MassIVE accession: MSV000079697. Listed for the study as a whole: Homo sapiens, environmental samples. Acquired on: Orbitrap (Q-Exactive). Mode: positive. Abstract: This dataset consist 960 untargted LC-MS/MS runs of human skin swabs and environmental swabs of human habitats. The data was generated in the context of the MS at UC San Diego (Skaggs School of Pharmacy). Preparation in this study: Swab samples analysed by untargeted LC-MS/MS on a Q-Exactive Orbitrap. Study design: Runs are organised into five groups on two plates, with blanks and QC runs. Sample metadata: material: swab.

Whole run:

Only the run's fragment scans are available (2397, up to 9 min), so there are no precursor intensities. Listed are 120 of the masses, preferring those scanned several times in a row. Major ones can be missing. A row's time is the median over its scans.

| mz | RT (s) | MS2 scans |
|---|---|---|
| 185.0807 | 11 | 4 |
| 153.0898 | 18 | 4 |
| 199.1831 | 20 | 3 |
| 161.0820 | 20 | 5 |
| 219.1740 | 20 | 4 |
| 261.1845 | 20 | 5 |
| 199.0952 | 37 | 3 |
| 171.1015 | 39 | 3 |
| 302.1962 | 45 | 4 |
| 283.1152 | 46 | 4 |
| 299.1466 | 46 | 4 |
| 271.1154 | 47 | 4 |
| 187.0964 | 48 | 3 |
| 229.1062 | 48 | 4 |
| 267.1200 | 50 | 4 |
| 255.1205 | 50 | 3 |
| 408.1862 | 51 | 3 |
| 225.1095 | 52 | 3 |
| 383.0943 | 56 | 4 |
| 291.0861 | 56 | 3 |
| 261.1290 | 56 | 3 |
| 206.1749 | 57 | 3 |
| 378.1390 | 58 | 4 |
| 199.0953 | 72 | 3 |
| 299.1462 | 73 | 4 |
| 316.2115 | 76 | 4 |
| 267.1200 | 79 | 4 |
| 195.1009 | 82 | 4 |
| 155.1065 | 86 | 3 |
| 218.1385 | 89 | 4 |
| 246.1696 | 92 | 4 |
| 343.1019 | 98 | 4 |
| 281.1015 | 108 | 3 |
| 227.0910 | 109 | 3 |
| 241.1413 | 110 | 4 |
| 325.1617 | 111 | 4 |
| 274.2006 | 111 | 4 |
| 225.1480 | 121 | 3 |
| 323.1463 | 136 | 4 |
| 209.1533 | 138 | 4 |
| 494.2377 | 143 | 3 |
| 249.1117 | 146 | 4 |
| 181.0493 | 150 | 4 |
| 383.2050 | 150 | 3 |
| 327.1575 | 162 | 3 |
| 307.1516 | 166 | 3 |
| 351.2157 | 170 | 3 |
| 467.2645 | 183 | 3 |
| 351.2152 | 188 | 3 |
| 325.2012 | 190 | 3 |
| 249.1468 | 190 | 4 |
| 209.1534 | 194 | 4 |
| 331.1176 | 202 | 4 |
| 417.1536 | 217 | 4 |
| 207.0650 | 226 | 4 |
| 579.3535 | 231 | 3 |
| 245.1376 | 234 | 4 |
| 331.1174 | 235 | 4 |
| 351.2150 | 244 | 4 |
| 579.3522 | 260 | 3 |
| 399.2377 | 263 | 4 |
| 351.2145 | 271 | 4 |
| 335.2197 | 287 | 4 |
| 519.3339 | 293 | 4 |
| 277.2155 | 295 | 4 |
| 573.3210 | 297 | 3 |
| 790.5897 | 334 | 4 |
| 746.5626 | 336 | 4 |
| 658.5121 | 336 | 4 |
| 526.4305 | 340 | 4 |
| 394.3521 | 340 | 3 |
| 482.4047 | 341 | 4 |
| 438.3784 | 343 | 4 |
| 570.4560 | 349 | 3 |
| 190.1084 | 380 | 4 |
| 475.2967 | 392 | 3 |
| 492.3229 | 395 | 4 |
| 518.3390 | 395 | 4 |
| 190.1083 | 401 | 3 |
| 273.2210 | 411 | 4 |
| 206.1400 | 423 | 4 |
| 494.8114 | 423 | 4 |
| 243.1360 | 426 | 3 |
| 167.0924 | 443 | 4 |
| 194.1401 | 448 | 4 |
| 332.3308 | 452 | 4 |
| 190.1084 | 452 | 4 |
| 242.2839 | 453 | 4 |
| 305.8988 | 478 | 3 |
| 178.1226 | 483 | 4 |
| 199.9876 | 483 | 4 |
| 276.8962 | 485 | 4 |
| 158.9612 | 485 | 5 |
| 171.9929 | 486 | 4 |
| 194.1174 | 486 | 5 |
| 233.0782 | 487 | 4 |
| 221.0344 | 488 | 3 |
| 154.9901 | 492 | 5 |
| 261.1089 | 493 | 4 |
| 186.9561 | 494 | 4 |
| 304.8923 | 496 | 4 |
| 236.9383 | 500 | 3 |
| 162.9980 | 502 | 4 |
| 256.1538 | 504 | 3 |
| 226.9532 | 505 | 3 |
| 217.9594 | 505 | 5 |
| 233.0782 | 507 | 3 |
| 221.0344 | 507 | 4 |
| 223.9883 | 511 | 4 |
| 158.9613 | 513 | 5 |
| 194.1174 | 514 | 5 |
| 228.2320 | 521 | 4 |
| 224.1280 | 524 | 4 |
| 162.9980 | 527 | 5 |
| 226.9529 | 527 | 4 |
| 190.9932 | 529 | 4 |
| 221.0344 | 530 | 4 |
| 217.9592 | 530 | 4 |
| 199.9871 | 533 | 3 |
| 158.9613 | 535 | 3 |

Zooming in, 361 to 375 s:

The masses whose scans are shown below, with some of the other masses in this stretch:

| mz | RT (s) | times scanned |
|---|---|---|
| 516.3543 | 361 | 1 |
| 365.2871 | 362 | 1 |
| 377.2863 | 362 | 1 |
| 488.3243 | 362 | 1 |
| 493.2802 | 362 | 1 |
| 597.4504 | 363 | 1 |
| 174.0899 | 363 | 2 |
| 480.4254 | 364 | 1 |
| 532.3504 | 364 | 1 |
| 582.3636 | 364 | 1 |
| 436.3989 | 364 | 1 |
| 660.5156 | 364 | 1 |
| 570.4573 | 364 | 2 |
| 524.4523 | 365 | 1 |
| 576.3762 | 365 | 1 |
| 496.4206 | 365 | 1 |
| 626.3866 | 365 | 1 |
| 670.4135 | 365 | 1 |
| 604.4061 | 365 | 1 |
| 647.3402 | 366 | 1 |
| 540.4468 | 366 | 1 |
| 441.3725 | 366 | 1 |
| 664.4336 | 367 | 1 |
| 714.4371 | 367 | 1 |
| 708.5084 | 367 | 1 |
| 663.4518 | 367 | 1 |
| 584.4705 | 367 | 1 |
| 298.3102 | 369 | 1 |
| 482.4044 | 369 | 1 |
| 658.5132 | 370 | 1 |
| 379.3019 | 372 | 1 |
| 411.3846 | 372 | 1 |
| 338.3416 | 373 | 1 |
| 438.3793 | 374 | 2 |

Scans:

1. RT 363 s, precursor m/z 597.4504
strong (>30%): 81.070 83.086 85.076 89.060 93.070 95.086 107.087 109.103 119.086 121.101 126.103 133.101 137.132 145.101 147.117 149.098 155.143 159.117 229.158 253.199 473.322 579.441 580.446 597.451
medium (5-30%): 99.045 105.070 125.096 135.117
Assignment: Best ion formula, uncertain: C38H61O5+. Another ion of the same compound would help confirm this.
Fragment ions:
81.070: C6H9+
83.086: C6H11+
93.070: C7H9+
95.086: C7H11+
105.070: C8H9+
119.086: C9H11+
135.117: C10H15+
137.132: C10H17+
145.101: C11H13+
147.117: C11H15+
155.143: C10H19O+
159.117: C12H15+
229.158: C16H21O+
579.441: C38H59O4+ (loss of H2O)
597.451: precursor

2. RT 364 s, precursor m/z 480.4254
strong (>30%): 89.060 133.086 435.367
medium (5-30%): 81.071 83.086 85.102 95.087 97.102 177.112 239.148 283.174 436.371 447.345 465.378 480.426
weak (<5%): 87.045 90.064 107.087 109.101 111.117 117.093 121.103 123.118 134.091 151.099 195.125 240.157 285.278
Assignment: [M+NH4]+ of C26H54O6; a weak lead is 2-[2-[2-[2-(2-hexadecoxyethoxy)ethoxy]ethoxy]ethoxy]ethanol, CCCCCCCCCCCCCCCCOCCOCCOCCOCCOCCO or something close to it.
Fragment ions:
83.086: C6H11+
85.102: C6H13+
87.045: C4H7O2+
97.102: C7H13+
109.101: C8H13+
111.117: C8H15+
239.148: C10H23O6+
435.367: C24H51O6+ (loss of C2H7N)
480.426: precursor

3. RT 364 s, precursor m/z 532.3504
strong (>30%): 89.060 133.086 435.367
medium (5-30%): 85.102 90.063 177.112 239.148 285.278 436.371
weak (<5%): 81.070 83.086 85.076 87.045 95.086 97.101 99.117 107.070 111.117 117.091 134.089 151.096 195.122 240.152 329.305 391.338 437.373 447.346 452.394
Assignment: [M+NH4]+ of C24H50O9S; a weak lead is CCCCCCCCCCCCCCOCCOCCOCCOCCOCCOS(=O)(=O)O or something close to it. Likely class: Organic sulfuric acids and derivatives.
Fragment ions:
83.086: C6H11+
85.102: C6H13+
89.060: C4H9O2+
97.101: C7H13+
151.096: C6H15O4+
177.112: C8H17O4+
195.122: C8H19O5+
239.148: C10H23O6+
285.278: C18H37O2+
435.367: C24H51O6+ (loss of H3NO3S)

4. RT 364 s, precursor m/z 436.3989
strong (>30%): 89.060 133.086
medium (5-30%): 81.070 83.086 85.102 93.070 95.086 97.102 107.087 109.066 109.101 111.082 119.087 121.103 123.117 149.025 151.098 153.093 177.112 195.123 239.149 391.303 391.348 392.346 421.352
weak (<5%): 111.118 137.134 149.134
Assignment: Likely formula C24H50O5 ([M+NH4]+, ion C24H54NO5+).
Candidates for C24H50O5 [M+NH4]+, with the chance of each:
50% 2-[2-[2-(2-hexadecoxyethoxy)ethoxy]ethoxy]ethanol, CCCCCCCCCCCCCCCCOCCOCCOCCOCCO
50% none of these
Fragment ions:
81.070: C6H9+
83.086: C6H11+
85.102: C6H13+
93.070: C7H9+
95.086: C7H11+
97.102: C7H13+
109.101: C8H13+
123.117: C9H15+
195.123: C8H19O5+

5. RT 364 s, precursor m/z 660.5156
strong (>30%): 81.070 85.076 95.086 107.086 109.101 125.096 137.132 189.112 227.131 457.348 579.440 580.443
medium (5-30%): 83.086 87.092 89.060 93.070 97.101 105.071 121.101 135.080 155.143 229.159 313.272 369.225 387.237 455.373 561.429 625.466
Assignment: Low-mass fragments fit 155.143 C10H19O+, 137.132 C10H17+, 109.101 C8H13+, 107.086 C8H11+, 97.101 C7H13+, 95.086 C7H11+, 93.070 C7H9+, 89.060 C4H9O2+, 87.092 C4H11N2+, 85.076 C4H9N2+, 83.086 C6H11+, 81.070 C6H9+. Possible markers: 89.060 (polyethylene glycol unit).

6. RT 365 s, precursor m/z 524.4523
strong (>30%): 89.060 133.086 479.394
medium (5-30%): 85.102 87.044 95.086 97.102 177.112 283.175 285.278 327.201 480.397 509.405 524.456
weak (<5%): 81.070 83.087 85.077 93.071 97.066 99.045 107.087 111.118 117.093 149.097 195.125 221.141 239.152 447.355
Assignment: Likely formula C28H58O7 ([M+NH4]+, ion C28H62NO7+).
Candidates for C28H58O7 [M+NH4]+, with the chance of each:
50% CCCCCCCCCCCCCCCCOCCOCCOCCOCCOCCOCCO
50% none of these
Fragment ions:
81.070: C6H9+
85.102: C6H13+
87.044: C4H7O2+
95.086: C7H11+
97.102: C7H13+
283.175: C12H27O7+
285.278: C18H37O2+
479.394: C26H55O7+ (loss of C2H7N)
524.456: precursor

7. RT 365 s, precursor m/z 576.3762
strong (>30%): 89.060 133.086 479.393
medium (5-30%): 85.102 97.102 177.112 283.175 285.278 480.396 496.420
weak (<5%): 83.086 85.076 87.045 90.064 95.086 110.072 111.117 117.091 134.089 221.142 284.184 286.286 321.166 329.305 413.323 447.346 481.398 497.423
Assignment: [M+NH4]+ of C26H54O10S; a weak lead is CCCCCCCCCCCCCCOCCOCCOCCOCCOCCOCCOS(=O)(=O)O or something close to it. Likely class: Organic sulfuric acids and derivatives.
Fragment ions:
85.102: C6H13+
89.060: C4H9O2+
97.102: C7H13+
177.112: C8H17O4+
283.175: C12H27O7+
285.278: C18H37O2+
479.393: C26H55O7+ (loss of H3NO3S)

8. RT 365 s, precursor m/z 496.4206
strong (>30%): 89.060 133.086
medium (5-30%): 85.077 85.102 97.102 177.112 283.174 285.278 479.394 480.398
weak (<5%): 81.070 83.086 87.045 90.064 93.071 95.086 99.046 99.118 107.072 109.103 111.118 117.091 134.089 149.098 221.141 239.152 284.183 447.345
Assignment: [M+NH4]+ of C26H54O7; a weak lead is 3,6,9,12,15,18-Hexaoxadotriacontan-1-ol, CCCCCCCCCCCCCCOCCOCCOCCOCCOCCOCCO or something close to it. Likely class: Organooxygen compounds.
Fragment ions:
83.086: C6H11+
85.102: C6H13+
97.102: C7H13+
283.174: C12H27O7+
479.394: C26H55O7+ (loss of NH3)

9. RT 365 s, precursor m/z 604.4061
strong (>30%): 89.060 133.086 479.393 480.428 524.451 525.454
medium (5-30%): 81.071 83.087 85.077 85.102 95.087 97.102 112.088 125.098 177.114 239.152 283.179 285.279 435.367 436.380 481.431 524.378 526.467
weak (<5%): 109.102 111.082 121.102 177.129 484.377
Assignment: Best ion formula, uncertain: C28H62NO10S+. The call may need more than this one scan.

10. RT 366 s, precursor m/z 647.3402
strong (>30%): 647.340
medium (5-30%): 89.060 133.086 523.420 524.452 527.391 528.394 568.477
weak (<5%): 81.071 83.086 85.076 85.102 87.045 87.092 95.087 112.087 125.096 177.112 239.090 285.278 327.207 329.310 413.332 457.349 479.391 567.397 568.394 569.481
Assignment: Low-mass fragments fit 112.087 C5H10N3+, 89.060 C4H9O2+, 87.092 C4H11N2+, 85.102 C6H13+, 85.076 C4H9N2+, 83.086 C6H11+. Possible markers: 89.060 (polyethylene glycol unit).

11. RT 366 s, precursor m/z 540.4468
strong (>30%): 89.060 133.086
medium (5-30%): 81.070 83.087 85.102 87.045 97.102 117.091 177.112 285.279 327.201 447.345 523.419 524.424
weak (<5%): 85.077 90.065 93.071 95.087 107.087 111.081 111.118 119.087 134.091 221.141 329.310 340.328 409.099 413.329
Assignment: [M+NH4]+ of C28H58O8; a weak lead is CCCCCCCCCCCCCCOCCOCCOCCOCCOCCOCCOCCO or something close to it. Likely class: Organooxygen compounds.
Fragment ions:
81.070: C6H9+
85.102: C6H13+
97.102: C7H13+
111.081: C7H11O+
117.091: C6H13O2+
285.279: C18H37O2+
327.201: C14H31O8+
523.419: C28H59O8+ (loss of NH3)

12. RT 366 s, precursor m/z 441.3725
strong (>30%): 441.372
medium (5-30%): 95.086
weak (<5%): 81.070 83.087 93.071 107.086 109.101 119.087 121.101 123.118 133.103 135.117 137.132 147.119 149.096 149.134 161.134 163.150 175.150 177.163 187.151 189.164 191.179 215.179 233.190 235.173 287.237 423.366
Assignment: Likely formula C30H48O2 ([M+H]+, ion C30H49O2+). Likely class: Prenol lipids.
Candidates for C30H48O2 [M+H]+, with the chance of each:
28% 11-oxo-beta-amyrin, CC1(C)CCC2(C)CCC3(C)C(=CC(=O)C4C5(C)CCC(O)C(C)(C)C5CCC43C)C2C1
17% 11-oxo-alpha-amyrin, CC1CCC2(C)CCC3(C)C(=CC(=O)C4C5(C)CCC(O)C(C)(C)C5CCC43C)C2C1C
55% none of these
Fragment ions:
81.070: C6H9+
95.086: C7H11+
107.086: C8H11+
109.101: C8H13+
135.117: C10H15+
137.132: C10H17+
177.163: C13H21+
189.164: C14H21+
191.179: C14H23+
215.179: C16H23+
233.190: C16H25O+
287.237: C20H31O+
441.372: precursor

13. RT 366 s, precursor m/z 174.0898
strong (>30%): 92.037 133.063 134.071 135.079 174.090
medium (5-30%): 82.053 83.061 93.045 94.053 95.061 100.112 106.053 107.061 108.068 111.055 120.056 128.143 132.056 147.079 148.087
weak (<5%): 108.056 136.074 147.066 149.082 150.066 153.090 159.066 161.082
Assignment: Low-mass fragments fit 161.082 C8H9N4+, 147.066 C7H7N4+, 134.071 C7H8N3+, 132.056 C7H6N3+, 120.056 C6H6N3+, 107.061 C6H7N2+, 95.061 C5H7N2+.

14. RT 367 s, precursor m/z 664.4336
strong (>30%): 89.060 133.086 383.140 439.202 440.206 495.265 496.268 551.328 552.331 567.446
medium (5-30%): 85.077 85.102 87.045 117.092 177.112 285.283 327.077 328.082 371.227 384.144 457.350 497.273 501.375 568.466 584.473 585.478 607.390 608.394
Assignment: Low-mass fragments fit 89.060 C4H9O2+, 87.045 C4H7O2+, 85.102 C6H13+, 85.077 C4H9N2+. Possible markers: 89.060 (polyethylene glycol unit).

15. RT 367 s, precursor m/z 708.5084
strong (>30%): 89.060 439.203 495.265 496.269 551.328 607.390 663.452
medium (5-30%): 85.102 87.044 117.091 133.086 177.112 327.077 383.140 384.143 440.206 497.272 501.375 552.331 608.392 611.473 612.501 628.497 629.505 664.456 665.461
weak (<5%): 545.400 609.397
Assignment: Precursor loses C2H7N to 663.452. Low-mass fragments fit 117.091 C6H13O2+, 89.060 C4H9O2+, 87.044 C4H7O2+, 85.102 C6H13+. Possible markers: 89.060 (polyethylene glycol unit).

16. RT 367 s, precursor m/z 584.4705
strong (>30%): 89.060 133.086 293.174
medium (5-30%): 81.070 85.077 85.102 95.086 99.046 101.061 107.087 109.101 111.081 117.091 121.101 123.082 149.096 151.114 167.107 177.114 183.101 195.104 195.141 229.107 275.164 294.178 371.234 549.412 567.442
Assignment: Best ion formula, uncertain: C30H66NO9+. Likely class: Organooxygen compounds. This scan alone may not settle the call.
Fragment ions:
81.070: C6H9+
85.102: C6H13+
89.060: C4H9O2+
95.086: C7H11+
109.101: C8H13+
111.081: C7H11O+
117.091: C6H13O2+
167.107: C10H15O2+
177.114: C11H15NO+•
183.101: C10H15O3+
229.107: C11H17O5+
275.164: C17H23O3+
293.174: C17H25O4+

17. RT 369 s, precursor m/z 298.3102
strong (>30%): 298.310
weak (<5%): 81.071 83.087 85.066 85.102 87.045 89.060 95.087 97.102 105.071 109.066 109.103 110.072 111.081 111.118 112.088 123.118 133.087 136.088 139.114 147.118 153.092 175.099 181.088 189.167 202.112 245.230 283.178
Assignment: Composition C19H40NO+; not identified further.

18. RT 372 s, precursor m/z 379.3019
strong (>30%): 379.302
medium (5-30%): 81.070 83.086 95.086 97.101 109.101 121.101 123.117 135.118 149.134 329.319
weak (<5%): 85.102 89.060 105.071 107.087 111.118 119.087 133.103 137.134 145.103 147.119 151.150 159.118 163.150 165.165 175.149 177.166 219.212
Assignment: Low-mass fragments fit 123.117 C9H15+, 109.101 C8H13+, 97.101 C7H13+, 95.086 C7H11+.

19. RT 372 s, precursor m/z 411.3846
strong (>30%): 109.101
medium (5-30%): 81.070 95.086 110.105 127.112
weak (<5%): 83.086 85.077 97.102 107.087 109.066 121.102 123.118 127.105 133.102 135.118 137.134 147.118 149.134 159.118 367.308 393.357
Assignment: Likely formula C26H50O3 ([M+H]+, ion C26H51O3+). This scan alone may not settle the call.
Fragment ions:
81.070: C6H9+
95.086: C7H11+
109.101: C8H13+
127.112: C8H15O+

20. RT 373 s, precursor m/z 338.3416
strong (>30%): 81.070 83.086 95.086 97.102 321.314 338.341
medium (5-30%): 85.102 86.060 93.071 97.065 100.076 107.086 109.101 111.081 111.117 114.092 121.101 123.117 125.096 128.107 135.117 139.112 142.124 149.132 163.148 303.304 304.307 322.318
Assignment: Likely formula C22H43NO ([M+H]+, ion C22H44NO+). Likely class: Fatty Acyls.
Fragment ions:
81.070: C6H9+
83.086: C6H11+
85.102: C6H13+
86.060: C4H8NO+
95.086: C7H11+
97.065: C6H9O+
97.102: C7H13+
100.076: C5H10NO+
107.086: C8H11+
109.101: C8H13+
111.081: C7H11O+
111.117: C8H15+
114.092: C6H12NO+
123.117: C9H15+
128.107: C7H14NO+
135.117: C10H15+
139.112: C9H15O+
149.132: C11H17+
163.148: C12H19+
303.304: C22H39+ (loss of H2O + NH3)
321.314: C22H41O+ (loss of NH3)
338.341: precursor

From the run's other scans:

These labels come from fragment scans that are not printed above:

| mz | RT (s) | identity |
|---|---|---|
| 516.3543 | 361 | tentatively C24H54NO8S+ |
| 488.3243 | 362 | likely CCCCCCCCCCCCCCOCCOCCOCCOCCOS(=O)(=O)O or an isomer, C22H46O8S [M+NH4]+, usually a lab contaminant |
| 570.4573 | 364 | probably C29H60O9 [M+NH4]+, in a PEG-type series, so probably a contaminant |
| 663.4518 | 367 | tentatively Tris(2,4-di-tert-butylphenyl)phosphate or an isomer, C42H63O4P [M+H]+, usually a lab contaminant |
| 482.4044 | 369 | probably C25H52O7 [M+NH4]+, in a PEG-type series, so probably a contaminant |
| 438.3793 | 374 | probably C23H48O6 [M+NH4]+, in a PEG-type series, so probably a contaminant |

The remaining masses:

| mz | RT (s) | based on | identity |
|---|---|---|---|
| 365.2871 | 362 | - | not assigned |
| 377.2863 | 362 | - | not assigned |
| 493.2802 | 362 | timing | probably [M+Na]+ of the molecule that gives 488.3243 (likely CCCCCCCCCCCCCCOCCOCCOCCOCCOS(=O)(=O)O or an isomer), usually a lab contaminant |
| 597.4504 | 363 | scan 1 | tentatively C38H61O5+ |
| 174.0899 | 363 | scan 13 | not assigned |
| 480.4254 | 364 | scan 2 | tentatively 2-[2-[2-[2-(2-hexadecoxyethoxy)ethoxy]ethoxy]ethoxy]ethanol or an isomer, C26H54O6 [M+NH4]+, usually a lab contaminant |
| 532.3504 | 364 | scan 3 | tentatively CCCCCCCCCCCCCCOCCOCCOCCOCCOCCOS(=O)(=O)O or an isomer, C24H50O9S [M+NH4]+, usually a lab contaminant |
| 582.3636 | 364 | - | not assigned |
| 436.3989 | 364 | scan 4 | probably C24H50O5 [M+NH4]+ |
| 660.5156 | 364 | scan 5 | not assigned |
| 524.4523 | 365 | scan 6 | probably C28H58O7 [M+NH4]+ |
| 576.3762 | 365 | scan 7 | tentatively CCCCCCCCCCCCCCOCCOCCOCCOCCOCCOCCOS(=O)(=O)O or an isomer, C26H54O10S [M+NH4]+, usually a lab contaminant |
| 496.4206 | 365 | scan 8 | tentatively 3,6,9,12,15,18-Hexaoxadotriacontan-1-ol or an isomer, C26H54O7 [M+NH4]+, usually a lab contaminant |
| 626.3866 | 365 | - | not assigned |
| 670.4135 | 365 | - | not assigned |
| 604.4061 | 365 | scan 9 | tentatively C28H62NO10S+ |
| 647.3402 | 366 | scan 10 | not assigned |
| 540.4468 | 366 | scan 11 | tentatively CCCCCCCCCCCCCCOCCOCCOCCOCCOCCOCCOCCO or an isomer, C28H58O8 [M+NH4]+, usually a lab contaminant |
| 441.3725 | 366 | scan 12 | probably C30H48O2 [M+H]+ |
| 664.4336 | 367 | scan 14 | not assigned |
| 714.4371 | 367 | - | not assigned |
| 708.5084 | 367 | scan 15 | not assigned |
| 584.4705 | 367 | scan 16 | tentatively C30H66NO9+ |
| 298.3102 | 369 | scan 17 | probably C19H40NO+ |
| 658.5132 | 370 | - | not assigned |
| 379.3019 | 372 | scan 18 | not assigned |
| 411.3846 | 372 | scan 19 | probably C26H50O3 [M+H]+ |
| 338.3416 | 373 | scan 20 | probably C22H43NO [M+H]+ |

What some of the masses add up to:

- At 362 s, 2 masses probably come from one molecule, likely CCCCCCCCCCCCCCOCCOCCOCCOCCOS(=O)(=O)O or an isomer (C22H46O8S), usually a lab contaminant: 488.3243 [M+NH4]+ and 493.2802 [M+Na]+.